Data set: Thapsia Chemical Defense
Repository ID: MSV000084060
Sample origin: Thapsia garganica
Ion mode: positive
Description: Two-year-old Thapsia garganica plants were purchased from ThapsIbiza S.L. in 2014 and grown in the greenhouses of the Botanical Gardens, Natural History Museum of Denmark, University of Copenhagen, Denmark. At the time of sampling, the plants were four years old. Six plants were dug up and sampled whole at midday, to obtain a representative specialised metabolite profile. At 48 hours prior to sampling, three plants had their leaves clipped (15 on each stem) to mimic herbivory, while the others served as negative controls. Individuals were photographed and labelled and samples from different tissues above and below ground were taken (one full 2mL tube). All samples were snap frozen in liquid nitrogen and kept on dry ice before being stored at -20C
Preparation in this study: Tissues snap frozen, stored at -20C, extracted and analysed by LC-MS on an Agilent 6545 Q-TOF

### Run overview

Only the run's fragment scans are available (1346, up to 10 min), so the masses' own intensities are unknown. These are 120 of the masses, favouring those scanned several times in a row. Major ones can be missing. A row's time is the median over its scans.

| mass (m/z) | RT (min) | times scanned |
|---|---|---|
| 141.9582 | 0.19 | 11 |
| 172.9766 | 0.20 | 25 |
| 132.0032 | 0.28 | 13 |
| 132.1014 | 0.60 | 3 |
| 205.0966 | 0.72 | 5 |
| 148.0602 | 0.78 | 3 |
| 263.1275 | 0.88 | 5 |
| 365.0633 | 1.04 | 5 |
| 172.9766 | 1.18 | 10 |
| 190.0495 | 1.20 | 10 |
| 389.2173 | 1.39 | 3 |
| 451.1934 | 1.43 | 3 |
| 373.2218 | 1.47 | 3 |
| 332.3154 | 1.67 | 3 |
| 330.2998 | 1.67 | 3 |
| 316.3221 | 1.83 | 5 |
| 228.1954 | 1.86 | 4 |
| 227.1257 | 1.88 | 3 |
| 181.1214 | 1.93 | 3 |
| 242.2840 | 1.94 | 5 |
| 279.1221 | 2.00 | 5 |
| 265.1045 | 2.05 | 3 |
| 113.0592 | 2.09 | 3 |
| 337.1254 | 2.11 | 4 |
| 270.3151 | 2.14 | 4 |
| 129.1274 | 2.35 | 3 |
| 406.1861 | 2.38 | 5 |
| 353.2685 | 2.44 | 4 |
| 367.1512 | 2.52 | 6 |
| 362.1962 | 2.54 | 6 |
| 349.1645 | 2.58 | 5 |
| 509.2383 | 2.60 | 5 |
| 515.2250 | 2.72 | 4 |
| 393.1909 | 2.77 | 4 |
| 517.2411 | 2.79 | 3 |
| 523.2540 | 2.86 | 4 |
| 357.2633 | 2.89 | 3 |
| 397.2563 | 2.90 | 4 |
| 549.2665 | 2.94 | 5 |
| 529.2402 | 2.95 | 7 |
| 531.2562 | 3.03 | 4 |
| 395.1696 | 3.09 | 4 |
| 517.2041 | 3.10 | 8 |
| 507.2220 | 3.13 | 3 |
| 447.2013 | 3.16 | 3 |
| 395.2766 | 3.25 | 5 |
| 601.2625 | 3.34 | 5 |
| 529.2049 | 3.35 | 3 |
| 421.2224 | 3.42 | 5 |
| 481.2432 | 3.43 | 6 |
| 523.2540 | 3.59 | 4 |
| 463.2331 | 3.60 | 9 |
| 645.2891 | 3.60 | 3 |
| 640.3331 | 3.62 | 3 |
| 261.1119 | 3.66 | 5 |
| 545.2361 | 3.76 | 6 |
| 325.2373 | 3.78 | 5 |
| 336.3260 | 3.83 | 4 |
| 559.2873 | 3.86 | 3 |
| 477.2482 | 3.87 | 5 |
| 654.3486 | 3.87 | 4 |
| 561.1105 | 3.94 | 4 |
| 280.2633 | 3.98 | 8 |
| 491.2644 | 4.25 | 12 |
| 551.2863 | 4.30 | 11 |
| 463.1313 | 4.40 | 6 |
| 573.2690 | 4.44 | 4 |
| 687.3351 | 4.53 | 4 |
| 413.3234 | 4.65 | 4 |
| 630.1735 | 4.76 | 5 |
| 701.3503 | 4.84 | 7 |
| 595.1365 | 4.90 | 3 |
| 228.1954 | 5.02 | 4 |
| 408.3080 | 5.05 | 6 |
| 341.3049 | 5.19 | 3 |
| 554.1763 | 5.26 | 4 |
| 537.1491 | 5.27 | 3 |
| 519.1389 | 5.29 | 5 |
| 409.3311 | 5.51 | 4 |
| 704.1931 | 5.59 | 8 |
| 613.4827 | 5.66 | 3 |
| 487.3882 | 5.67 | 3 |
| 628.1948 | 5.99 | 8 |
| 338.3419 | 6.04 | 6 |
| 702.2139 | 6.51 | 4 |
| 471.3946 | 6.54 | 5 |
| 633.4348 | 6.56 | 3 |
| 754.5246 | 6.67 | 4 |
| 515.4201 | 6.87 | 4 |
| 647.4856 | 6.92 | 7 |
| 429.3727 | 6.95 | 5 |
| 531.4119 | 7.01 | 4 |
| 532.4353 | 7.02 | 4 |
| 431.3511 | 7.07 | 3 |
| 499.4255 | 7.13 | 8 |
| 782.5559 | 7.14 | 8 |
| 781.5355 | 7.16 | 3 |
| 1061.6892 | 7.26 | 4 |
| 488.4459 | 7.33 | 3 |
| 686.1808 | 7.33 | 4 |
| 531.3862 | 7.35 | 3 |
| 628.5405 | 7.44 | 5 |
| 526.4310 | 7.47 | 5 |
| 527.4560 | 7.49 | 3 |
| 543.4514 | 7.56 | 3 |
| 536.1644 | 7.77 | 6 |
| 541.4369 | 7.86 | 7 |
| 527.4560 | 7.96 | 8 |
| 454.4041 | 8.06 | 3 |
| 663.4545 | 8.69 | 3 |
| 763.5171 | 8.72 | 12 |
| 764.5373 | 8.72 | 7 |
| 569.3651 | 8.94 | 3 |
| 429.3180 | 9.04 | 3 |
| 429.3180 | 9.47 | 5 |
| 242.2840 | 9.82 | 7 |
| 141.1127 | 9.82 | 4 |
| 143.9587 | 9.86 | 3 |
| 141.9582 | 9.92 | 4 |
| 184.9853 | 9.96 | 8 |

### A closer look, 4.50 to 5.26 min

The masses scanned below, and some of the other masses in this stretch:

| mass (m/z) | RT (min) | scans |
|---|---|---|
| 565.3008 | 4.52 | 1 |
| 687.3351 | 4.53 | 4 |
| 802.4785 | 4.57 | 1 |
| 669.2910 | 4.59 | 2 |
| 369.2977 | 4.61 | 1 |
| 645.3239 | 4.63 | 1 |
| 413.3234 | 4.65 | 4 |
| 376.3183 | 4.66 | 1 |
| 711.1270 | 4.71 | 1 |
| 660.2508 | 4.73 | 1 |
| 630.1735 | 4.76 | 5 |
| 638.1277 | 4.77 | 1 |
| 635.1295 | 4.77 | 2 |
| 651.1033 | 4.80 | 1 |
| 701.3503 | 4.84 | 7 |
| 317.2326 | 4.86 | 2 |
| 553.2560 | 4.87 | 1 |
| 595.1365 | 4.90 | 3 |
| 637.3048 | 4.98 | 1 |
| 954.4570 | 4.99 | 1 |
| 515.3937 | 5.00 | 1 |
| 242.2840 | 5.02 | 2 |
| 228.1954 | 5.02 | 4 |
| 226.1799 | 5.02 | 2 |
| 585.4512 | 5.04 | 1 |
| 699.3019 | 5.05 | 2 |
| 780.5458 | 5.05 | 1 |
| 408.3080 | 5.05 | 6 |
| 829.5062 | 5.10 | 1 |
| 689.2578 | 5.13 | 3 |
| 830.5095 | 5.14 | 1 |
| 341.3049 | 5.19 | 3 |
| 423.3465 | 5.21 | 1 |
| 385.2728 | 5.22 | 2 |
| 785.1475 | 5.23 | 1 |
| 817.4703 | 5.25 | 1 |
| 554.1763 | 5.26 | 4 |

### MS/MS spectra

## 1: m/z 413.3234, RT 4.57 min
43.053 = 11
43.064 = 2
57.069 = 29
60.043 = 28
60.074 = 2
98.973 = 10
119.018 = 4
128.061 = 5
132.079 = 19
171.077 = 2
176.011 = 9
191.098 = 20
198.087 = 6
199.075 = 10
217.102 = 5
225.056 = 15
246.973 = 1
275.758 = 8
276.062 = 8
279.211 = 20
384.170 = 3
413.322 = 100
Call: Best ion formula, uncertain: C22H46NaO5+. A better scan would help confirm this.

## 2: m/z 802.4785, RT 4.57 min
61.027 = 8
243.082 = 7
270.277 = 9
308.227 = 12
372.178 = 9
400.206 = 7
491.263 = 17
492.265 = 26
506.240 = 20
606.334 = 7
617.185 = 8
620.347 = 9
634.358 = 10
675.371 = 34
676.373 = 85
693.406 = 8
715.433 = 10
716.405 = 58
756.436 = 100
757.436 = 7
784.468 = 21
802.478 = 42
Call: Losses from the precursor: H2O to 784.468, C2H6O to 756.436.

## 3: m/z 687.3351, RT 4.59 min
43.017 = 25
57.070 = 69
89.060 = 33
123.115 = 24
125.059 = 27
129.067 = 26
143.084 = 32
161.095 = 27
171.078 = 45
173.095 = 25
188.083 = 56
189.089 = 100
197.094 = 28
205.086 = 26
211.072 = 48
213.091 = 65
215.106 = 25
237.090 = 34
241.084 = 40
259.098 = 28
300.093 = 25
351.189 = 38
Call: Best ion formula, uncertain: C35H52NaO12+. A better scan would help confirm this.
Peak formulas, by exact mass: 57.070 C4H9+; 89.060 C4H9O2+; 125.059 C7H9O2+; 161.095 C11H13O+; 171.078 C10H12NaO+; 173.095 C12H13O+; 188.083 C12H12O2+•; 189.089 C10H14NaO2+; 197.094 C12H14NaO+; 205.086 C12H13O3+; 211.072 C12H12NaO2+; 213.091 C14H13O2+; 215.106 C14H15O2+; 259.098 C15H15O4+

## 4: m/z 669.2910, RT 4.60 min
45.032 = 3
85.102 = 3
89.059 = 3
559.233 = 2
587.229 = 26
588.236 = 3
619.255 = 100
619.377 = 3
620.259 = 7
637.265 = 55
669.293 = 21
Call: Best ion formula, uncertain: C37H41N4O8+.
Peak formulas, by exact mass: 587.229 C35H31N4O5+; 619.255 C36H35N4O6+; 637.265 C36H37N4O7+ (loss of CH4O); 669.293 C37H41N4O8+ precursor

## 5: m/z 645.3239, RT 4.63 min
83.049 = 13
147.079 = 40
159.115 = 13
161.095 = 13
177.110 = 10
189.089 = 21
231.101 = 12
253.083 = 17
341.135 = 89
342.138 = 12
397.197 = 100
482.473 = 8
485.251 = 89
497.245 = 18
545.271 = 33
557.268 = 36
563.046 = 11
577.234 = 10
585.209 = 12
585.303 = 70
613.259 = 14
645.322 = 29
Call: Best ion formula, uncertain: C33H50NaO11+.
Peak formulas, by exact mass: 83.049 C5H7O+; 147.079 C10H11O+; 161.095 C11H13O+; 189.089 C10H14NaO2+; 231.101 C14H15O3+; 253.083 C14H14NaO3+; 341.135 C18H22NaO5+; 557.268 C29H42NaO9+ (loss of C4H8O2); 585.303 C31H46NaO9+ (loss of C2H4O2); 645.322 C33H50NaO11+ precursor

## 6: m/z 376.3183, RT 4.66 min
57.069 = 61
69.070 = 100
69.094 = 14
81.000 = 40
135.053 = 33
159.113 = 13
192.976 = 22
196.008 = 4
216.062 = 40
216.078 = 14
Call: Best ion formula, uncertain: C22H43NNaO2+. Another ion of the same compound would help confirm this.

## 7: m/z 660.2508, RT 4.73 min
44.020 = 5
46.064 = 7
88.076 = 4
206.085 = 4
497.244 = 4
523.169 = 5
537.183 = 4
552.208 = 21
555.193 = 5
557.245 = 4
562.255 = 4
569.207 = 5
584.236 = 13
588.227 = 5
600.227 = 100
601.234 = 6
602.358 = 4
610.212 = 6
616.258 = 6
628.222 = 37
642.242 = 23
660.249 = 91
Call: Candidate ion formulas, none certain: C29H42NO16+, score 0.75. If C29H42NO16+: fragments: 642.242 C29H40NO15+, 628.222 C28H38NO15+, 616.258 C28H42NO14+, 610.212 C28H36NO14+, 600.227 C27H38NO14+, 588.227 C26H38NO14+, 584.236 C27H38NO13+, 569.207 C23H37O16+, 555.193 C22H35O16+, 552.208 C26H34NO12+, 88.076 C4H10NO+. Losses from the precursor: H2O to 642.242, CH4O to 628.222, C2H4O2 to 600.227.

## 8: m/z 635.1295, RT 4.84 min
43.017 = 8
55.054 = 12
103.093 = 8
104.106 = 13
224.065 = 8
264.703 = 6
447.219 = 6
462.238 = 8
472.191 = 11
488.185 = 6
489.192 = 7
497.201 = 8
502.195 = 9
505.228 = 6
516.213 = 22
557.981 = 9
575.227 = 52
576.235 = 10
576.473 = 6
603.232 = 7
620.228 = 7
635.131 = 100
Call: Low-mass fragments fit 104.106 C5H14NO+, 55.054 C4H7+, 43.017 C2H3O+.

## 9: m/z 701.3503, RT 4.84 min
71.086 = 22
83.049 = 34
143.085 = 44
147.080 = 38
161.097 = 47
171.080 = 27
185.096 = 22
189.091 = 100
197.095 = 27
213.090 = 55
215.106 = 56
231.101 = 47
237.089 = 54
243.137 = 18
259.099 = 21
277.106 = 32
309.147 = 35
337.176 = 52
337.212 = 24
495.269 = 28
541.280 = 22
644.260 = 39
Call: Best ion formula, uncertain: C36H54NaO12+. A better scan would help confirm this.
Peak formulas, by exact mass: 71.086 C5H11+; 83.049 C5H7O+; 143.085 C11H11+; 147.080 C10H11O+; 171.080 C12H11O+; 185.096 C13H13O+; 189.091 C12H13O2+; 197.095 C14H13O+; 213.090 C14H13O2+; 215.106 C14H15O2+; 231.101 C14H15O3+; 237.089 C14H14NaO2+; 243.137 C16H19O2+; 337.176 C20H26NaO3+; 337.212 C21H30NaO2+; 495.269 C28H40NaO6+

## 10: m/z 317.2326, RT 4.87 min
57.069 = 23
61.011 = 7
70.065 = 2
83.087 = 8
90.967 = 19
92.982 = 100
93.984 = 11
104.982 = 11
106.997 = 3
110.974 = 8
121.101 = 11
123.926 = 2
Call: Candidate ion formulas, none certain: C17H33O5+, score 0.69. The first would be C17H32O5 as [M+H]+. If C17H33O5+: assigned product ions: 121.101 C9H13+, 104.982 C2HO5+, 83.087 C6H11+, 57.069 C4H9+.

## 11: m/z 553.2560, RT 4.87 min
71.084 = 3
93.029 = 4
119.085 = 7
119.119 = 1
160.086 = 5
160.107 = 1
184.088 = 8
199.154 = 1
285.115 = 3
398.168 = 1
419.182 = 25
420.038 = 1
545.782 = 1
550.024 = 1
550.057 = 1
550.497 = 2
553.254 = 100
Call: Ion C33H38NaO6+, likely [M+Na]+ of C33H38O6; structure open. Another ion of the same compound would help confirm this.
Peak formulas, by exact mass: 119.085 C9H11+; 184.088 C13H12O+•; 553.254 C33H38NaO6+ precursor

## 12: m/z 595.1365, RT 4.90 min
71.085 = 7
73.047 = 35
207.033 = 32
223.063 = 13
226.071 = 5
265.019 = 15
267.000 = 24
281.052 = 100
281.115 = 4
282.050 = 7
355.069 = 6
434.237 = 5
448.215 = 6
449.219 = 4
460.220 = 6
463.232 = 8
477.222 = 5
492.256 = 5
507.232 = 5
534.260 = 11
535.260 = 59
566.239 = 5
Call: Likely siloxane background ion. A better scan would help confirm this.

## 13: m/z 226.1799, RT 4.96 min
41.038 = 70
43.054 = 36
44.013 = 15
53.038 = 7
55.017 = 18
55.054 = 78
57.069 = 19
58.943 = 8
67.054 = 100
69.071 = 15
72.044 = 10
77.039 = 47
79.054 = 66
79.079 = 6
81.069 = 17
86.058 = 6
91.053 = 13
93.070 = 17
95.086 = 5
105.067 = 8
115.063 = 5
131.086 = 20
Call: Composition C13H24NO2+; not identified further.
Peak formulas, by exact mass: 41.038 C3H5+; 43.054 C3H7+; 44.013 CH2NO+; 53.038 C4H5+; 55.017 C3H3O+; 55.054 C4H7+; 57.069 C4H9+; 67.054 C5H7+; 69.071 C5H9+; 72.044 C3H6NO+; 77.039 C6H5+; 79.054 C6H7+; 81.069 C6H9+; 91.053 C7H7+; 93.070 C7H9+; 95.086 C7H11+; 131.086 C10H11+

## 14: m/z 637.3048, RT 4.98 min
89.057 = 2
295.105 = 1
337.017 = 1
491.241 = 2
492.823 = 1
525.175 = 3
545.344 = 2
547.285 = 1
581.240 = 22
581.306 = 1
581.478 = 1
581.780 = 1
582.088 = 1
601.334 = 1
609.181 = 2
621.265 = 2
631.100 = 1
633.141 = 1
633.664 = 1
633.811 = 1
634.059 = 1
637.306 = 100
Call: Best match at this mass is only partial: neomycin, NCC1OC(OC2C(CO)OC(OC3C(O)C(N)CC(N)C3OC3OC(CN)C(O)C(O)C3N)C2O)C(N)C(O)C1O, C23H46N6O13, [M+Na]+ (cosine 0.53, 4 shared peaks). Losses from the precursor: C4H8 to 581.240.

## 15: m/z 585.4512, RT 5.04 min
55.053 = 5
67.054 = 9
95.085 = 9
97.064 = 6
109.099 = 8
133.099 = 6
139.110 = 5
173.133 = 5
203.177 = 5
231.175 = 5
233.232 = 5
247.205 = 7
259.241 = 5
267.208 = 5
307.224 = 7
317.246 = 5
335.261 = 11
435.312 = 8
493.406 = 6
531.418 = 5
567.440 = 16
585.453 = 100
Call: Best ion formula, uncertain: C37H61O5+.

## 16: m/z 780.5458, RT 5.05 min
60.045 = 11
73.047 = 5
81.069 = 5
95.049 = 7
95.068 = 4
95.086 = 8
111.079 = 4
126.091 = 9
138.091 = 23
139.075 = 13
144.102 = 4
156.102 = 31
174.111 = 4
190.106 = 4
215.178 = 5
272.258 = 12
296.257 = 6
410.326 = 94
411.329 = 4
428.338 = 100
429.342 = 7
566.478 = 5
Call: Best ion formula, uncertain: C40H78NO13+.
Peak formulas, by exact mass: 81.069 C6H9+; 95.049 C6H7O+; 95.086 C7H11+; 111.079 C7H11O+; 139.075 C8H11O2+; 156.102 C8H14NO2+; 190.106 C8H16NO4+; 215.178 C16H23+; 272.258 C16H34NO2+; 296.257 C18H34NO2+; 410.326 C24H44NO4+; 428.338 C24H46NO5+; 566.478 C34H64NO5+

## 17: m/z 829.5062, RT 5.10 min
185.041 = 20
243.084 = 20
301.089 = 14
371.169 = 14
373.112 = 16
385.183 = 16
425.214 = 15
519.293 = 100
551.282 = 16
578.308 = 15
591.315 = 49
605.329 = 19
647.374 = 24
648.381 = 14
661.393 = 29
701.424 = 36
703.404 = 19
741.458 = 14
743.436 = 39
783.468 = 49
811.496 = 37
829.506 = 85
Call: Losses from the precursor: H2O to 811.496, C2H6O to 783.468.

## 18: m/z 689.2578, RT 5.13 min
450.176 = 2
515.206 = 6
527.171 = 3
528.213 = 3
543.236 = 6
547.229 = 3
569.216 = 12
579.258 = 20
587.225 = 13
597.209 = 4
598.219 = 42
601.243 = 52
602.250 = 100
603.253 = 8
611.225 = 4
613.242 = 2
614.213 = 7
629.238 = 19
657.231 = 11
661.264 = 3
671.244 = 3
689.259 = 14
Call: Candidate ion formulas, none certain: C38H41O12+, score 0.66. The first would be C38H40O12 as [M+H]+. If C38H41O12+: assigned product ions: 657.231 C37H37O11+, 629.238 C36H37O10+, 611.225 C36H35O9+, 601.243 C35H37O9+, 597.209 C35H33O9+, 587.225 C34H35O9+, 569.216 C34H33O8+, 543.236 C33H35O7+, 515.206 C31H31O7+. Losses from the precursor: CH4O to 657.231, C2H4O2 to 629.238.

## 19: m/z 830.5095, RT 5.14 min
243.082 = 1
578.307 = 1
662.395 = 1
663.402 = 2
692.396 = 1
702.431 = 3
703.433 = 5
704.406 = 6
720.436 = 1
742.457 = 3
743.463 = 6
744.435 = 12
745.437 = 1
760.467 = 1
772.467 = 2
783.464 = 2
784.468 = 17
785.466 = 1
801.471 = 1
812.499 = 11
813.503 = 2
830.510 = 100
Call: Losses from the precursor: H2O to 812.499, C2H6O to 784.468.

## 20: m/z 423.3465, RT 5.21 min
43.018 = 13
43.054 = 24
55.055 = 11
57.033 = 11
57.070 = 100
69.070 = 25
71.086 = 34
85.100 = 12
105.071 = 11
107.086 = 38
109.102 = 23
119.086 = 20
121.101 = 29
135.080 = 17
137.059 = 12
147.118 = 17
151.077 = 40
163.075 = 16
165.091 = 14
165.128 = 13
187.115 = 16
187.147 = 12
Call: Low-mass fragments fit 165.128 C11H17O+, 121.101 C9H13+, 119.086 C9H11+, 109.102 C8H13+, 107.086 C8H11+, 85.100 C6H13+, 71.086 C5H11+, 69.070 C5H9+, 57.070 C4H9+, 57.033 C3H5O+, 55.055 C4H7+, 43.054 C3H7+, 43.018 C2H3O+.

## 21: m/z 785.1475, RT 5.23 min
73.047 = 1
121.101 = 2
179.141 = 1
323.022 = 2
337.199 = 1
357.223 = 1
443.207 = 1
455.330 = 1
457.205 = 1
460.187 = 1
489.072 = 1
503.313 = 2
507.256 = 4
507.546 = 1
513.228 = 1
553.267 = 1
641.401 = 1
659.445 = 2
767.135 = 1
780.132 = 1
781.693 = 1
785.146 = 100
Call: Losses from the precursor: H2O to 767.135. Low-mass fragments fit 121.101 C9H13+.

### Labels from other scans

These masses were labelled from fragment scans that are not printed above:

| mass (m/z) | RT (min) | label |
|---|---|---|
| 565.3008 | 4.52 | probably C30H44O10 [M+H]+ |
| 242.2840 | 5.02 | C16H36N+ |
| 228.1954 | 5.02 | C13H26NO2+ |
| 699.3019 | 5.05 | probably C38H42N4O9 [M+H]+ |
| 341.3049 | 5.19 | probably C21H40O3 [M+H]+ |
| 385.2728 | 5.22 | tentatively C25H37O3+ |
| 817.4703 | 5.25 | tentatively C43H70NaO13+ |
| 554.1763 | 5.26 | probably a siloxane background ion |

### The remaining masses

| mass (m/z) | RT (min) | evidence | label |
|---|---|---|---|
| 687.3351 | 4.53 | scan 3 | tentatively C35H52NaO12+ |
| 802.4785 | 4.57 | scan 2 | unknown |
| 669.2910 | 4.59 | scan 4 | tentatively C37H41N4O8+ |
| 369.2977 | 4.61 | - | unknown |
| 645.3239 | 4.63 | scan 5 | tentatively C33H50NaO11+ |
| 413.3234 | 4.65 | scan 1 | tentatively C22H46NaO5+ |
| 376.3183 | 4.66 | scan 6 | tentatively C22H43NNaO2+ |
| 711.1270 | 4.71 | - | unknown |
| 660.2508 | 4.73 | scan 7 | unknown |
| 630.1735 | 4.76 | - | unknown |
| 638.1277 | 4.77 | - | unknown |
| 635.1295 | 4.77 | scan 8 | unknown |
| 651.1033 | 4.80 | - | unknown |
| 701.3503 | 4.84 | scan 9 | tentatively C36H54NaO12+ |
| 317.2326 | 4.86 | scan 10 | unknown |
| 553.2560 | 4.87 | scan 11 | probably C33H38O6 [M+Na]+ |
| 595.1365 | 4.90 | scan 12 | probably a siloxane background ion |
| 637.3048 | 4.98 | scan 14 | unknown |
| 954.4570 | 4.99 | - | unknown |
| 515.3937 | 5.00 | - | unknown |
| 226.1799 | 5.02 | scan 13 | C13H24NO2+ |
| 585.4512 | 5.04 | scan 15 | tentatively C37H61O5+ |
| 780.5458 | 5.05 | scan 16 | tentatively C40H78NO13+ |
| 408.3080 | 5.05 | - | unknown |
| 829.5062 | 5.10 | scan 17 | unknown |
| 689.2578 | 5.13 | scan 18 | unknown |
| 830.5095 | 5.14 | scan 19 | unknown |
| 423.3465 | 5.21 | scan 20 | unknown |
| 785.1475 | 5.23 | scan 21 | unknown |